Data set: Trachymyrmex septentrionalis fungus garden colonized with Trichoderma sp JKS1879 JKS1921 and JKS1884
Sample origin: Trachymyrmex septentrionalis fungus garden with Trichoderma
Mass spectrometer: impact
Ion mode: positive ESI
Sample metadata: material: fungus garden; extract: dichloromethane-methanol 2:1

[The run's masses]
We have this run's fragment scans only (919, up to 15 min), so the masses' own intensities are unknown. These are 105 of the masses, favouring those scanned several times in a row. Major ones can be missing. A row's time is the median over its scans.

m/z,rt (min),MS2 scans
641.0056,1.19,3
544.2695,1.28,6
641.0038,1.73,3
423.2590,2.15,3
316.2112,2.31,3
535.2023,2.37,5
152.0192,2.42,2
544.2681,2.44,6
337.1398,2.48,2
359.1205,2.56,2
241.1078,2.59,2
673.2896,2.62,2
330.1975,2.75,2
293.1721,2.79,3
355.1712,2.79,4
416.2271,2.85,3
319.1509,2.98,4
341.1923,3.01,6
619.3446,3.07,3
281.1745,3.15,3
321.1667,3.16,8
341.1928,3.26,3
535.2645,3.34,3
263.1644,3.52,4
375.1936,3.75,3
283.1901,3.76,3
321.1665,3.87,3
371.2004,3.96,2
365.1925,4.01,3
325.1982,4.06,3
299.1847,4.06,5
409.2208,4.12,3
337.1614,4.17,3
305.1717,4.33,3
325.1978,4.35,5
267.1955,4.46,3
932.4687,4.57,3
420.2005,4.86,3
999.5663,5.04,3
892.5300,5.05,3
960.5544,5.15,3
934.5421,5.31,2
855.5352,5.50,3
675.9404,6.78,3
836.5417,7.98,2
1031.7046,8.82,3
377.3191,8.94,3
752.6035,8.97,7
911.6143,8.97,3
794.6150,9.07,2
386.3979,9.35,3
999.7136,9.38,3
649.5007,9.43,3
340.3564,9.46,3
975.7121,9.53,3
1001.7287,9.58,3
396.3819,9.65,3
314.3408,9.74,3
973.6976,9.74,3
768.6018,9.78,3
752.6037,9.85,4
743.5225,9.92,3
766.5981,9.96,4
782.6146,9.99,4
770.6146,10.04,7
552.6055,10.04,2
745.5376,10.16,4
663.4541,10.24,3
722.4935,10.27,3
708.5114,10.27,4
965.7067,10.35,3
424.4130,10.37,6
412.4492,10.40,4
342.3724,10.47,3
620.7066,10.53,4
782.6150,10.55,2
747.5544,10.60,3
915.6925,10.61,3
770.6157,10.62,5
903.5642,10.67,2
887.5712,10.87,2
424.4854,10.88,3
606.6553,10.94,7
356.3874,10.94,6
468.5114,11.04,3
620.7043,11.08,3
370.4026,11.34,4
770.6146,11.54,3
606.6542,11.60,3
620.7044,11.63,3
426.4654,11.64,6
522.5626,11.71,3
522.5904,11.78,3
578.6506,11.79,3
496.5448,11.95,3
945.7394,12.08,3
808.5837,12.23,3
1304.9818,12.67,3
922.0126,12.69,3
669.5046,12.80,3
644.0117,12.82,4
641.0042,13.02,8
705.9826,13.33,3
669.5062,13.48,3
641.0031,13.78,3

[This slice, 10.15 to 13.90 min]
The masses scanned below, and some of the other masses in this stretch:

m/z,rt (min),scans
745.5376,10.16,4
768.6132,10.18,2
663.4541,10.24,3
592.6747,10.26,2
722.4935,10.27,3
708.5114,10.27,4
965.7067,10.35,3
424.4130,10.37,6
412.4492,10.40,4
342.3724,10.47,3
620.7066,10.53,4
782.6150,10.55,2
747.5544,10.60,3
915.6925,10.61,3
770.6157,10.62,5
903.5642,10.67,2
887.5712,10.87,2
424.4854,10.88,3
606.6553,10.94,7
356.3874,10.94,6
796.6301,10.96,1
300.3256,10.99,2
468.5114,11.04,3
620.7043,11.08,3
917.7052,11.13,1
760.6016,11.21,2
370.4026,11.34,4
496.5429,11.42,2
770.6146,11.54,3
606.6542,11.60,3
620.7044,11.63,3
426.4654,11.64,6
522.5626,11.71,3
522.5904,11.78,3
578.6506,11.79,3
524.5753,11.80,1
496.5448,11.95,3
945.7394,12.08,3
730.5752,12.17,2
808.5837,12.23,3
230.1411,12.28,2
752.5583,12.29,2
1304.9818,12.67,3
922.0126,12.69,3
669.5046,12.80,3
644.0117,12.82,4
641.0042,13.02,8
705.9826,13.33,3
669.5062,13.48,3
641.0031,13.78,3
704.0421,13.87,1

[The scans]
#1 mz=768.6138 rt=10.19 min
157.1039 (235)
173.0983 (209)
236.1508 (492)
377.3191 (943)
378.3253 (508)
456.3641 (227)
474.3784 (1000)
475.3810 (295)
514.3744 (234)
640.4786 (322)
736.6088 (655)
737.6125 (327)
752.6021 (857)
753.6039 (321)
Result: Tentative composition C48H82NO6+. A better scan would help confirm this.
Annotated peaks: 173.0983 C12H13O+; 236.1508 C10H22NO5+; 378.3253 C20H44NO5+; 456.3641 C30H48O3+•; 474.3784 C26H52NO6+; 752.6021 C48H80O6+•

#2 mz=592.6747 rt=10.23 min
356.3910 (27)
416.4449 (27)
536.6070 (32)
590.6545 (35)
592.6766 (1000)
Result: Tentative composition C41H86N+.

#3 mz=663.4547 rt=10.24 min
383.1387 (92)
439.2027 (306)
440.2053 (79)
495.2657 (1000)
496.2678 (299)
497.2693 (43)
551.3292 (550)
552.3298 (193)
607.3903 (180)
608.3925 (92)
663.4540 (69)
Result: [M+H]+ of Tris(2,4-di-tert-butylphenyl)phosphate (C42H63O4P); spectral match. CC(C)(C)c1ccc(OP(=O)(Oc2ccc(C(C)(C)C)cc2C(C)(C)C)Oc2ccc(C(C)(C)C)cc2C(C)(C)C)c(C(C)(C)C)c1.
Annotated peaks: 439.2027 C26H32O4P+; 495.2657 C30H40O4P+; 551.3292 C34H48O4P+; 607.3903 C38H56O4P+ loss of C4H8; 663.4540 precursor

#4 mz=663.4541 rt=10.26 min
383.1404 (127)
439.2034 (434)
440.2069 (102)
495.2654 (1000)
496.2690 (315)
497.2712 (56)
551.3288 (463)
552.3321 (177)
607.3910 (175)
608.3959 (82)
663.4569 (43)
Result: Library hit: Tris(2,4-di-tert-butylphenyl)phosphate; C42H63O4P; [M+H]+; CC(C)(C)c1ccc(OP(=O)(Oc2ccc(C(C)(C)C)cc2C(C)(C)C)Oc2ccc(C(C)(C)C)cc2C(C)(C)C)c(C(C)(C)C)c1. (Organic acids and derivatives > Organic phosphoric acids and derivatives).
Annotated peaks: 383.1404 C22H24O4P+; 439.2034 C26H32O4P+; 495.2654 C30H40O4P+; 551.3288 C34H48O4P+; 607.3910 C38H56O4P+ loss of C4H8; 663.4569 precursor

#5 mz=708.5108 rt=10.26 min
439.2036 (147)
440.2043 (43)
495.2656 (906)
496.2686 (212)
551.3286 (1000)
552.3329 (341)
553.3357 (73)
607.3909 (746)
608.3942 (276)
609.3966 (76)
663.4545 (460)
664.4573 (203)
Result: Losses from the precursor: C2H7N to 663.4545. Formula candidates: C37H75NO9P+, score 0.10.

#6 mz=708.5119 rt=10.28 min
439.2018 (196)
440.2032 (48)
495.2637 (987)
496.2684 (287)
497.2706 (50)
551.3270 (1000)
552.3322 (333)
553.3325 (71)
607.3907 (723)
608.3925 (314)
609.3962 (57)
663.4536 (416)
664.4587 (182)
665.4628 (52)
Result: Formula candidates: C37H75NO9P+, score 0.10.

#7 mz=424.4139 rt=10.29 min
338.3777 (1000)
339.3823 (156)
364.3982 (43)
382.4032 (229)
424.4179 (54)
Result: Tentative composition C27H54NO2+. A better scan would help confirm this.
Annotated peaks: 338.3777 C23H48N+ loss of C4H6O2; 364.3982 C25H50N+ loss of C2H4O2; 424.4179 precursor

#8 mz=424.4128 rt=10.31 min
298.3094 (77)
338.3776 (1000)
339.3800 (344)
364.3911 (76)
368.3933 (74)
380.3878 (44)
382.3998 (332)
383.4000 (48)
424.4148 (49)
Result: Tentative composition C27H54NO2+. A better scan would help confirm this.
Annotated peaks: 338.3776 C23H48N+ loss of C4H6O2; 368.3933 C24H50NO+ loss of C3H4O; 380.3878 C25H50NO+ loss of C2H4O; 424.4148 precursor

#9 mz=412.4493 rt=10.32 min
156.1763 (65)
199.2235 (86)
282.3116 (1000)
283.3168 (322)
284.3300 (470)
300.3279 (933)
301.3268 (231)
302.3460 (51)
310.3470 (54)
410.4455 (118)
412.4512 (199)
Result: Tentative composition C27H58NO+. A better scan would help confirm this. Much of the strong signal is not assigned to this ion.

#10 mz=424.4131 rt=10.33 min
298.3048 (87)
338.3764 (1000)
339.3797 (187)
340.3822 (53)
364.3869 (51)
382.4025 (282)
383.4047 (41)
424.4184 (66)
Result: Tentative composition C27H54NO2+. A better scan would help confirm this.

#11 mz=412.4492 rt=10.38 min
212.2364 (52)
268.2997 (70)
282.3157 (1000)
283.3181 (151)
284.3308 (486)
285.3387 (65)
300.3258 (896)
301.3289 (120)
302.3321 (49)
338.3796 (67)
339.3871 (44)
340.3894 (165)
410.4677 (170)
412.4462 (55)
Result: Tentative composition C27H58NO+. A better scan would help confirm this.
Annotated peaks: 268.2997 C18H38N+; 282.3157 C19H40N+; 284.3308 C19H42N+; 300.3258 C19H42NO+; 338.3796 C23H48N+ loss of C4H10O

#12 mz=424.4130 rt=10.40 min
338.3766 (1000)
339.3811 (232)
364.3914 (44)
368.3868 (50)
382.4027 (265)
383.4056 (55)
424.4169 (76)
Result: Tentative composition C27H54NO2+. A better scan would help confirm this.

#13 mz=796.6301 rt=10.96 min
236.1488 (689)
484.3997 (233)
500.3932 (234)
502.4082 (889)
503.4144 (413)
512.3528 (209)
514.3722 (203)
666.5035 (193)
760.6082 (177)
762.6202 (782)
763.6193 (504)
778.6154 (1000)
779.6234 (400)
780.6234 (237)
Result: Unassigned.

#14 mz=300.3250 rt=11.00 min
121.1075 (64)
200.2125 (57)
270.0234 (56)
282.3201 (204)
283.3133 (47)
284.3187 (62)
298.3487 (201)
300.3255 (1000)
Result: Tentative composition C19H42NO+. A better scan would help confirm this.

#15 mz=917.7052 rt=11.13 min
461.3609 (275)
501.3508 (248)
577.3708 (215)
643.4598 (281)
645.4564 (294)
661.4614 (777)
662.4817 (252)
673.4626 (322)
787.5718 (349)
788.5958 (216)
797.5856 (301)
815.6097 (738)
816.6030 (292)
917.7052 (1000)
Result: Not annotated.

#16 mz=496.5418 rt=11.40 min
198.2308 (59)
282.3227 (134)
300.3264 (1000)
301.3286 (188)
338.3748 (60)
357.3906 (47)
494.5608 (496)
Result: The ion is C33H70NO+.
Annotated peaks: 300.3264 C19H42NO+

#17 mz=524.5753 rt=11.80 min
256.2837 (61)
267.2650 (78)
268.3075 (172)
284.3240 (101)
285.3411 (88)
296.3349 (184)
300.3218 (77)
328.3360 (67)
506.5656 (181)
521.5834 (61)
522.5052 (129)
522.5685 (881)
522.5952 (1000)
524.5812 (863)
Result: Tentative composition C35H74NO+. Much of the strong signal is not assigned to this ion.

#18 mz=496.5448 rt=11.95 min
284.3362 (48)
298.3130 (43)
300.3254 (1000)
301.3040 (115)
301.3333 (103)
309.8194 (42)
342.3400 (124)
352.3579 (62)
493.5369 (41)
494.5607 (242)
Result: The ion is C33H70NO+.
Annotated peaks: 298.3130 C19H40NO+; 300.3254 C19H42NO+

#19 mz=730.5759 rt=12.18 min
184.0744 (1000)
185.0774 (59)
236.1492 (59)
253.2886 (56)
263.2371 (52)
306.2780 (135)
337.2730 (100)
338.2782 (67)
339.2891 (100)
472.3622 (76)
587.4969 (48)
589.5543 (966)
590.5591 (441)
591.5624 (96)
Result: The ion is C41H81NO7P+. Likely class: Glycerophospholipids.
Annotated peaks: 184.0744 C5H15NO4P+; 253.2886 C18H37+; 263.2371 C18H31O+; 337.2730 C21H37O3+; 339.2891 C21H39O3+

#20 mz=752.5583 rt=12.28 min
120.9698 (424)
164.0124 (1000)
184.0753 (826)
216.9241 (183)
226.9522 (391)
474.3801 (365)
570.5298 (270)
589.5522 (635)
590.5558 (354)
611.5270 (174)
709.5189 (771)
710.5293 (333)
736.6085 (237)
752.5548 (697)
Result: Tentatively the lipid PE O-36:2 (C41H80NO7P, [M+Na]+). A better scan would help confirm this.
Annotated peaks: 120.9698 C2H2O4P+; 709.5189 C39H75NaO7P+ loss of C2H5N; 752.5548 precursor

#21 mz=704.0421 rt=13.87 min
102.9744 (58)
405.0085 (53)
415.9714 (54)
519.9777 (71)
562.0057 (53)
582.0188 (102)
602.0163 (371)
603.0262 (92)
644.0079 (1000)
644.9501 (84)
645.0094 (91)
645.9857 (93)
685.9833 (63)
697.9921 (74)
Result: C19H22ClF3N3O20+ fits the precursor's mass; [M+H]+ of C19H21ClF3N3O20. Structure not assigned.
Annotated peaks: 102.9744 C4HClF+; 644.0079 C16H17ClF2N3O20+ loss of C3H5F

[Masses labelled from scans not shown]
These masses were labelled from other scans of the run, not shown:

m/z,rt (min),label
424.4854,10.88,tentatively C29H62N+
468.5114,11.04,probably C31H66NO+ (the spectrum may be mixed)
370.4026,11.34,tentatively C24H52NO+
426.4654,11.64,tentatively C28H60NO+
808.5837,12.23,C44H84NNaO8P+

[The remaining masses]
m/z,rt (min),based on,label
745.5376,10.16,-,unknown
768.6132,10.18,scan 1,tentatively C48H82NO6+
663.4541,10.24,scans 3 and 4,"putatively Tris(2,4-di-tert-butylphenyl)phosphate, C42H63O4P [M+H]+, usually a lab contaminant"
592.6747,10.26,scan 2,tentatively C41H86N+
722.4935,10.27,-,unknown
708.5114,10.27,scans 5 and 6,unknown
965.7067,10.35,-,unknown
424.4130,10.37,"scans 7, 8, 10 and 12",tentatively C27H54NO2+
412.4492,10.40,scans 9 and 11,tentatively C27H58NO+ (the spectrum may be mixed)
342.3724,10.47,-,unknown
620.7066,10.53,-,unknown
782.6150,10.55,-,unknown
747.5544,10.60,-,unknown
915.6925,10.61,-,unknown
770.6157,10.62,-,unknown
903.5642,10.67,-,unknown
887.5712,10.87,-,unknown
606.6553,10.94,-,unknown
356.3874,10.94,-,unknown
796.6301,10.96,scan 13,unknown
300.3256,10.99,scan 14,tentatively C19H42NO+
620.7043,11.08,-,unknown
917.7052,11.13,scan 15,unknown
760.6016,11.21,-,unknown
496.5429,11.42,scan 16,C33H70NO+
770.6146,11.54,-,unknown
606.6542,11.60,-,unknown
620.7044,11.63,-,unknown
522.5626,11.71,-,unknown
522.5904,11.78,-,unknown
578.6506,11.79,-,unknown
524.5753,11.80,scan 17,tentatively C35H74NO+ (the spectrum may be mixed)
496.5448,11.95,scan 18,C33H70NO+
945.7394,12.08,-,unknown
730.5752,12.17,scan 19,C41H81NO7P+
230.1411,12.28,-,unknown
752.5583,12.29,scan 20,"tentatively PE O-36:2, C41H80NO7P [M+Na]+"
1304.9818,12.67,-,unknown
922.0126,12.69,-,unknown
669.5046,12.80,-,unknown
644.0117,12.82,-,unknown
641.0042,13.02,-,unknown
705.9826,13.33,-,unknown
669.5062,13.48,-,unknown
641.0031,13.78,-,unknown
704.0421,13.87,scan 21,probably C19H21ClF3N3O20 [M+H]+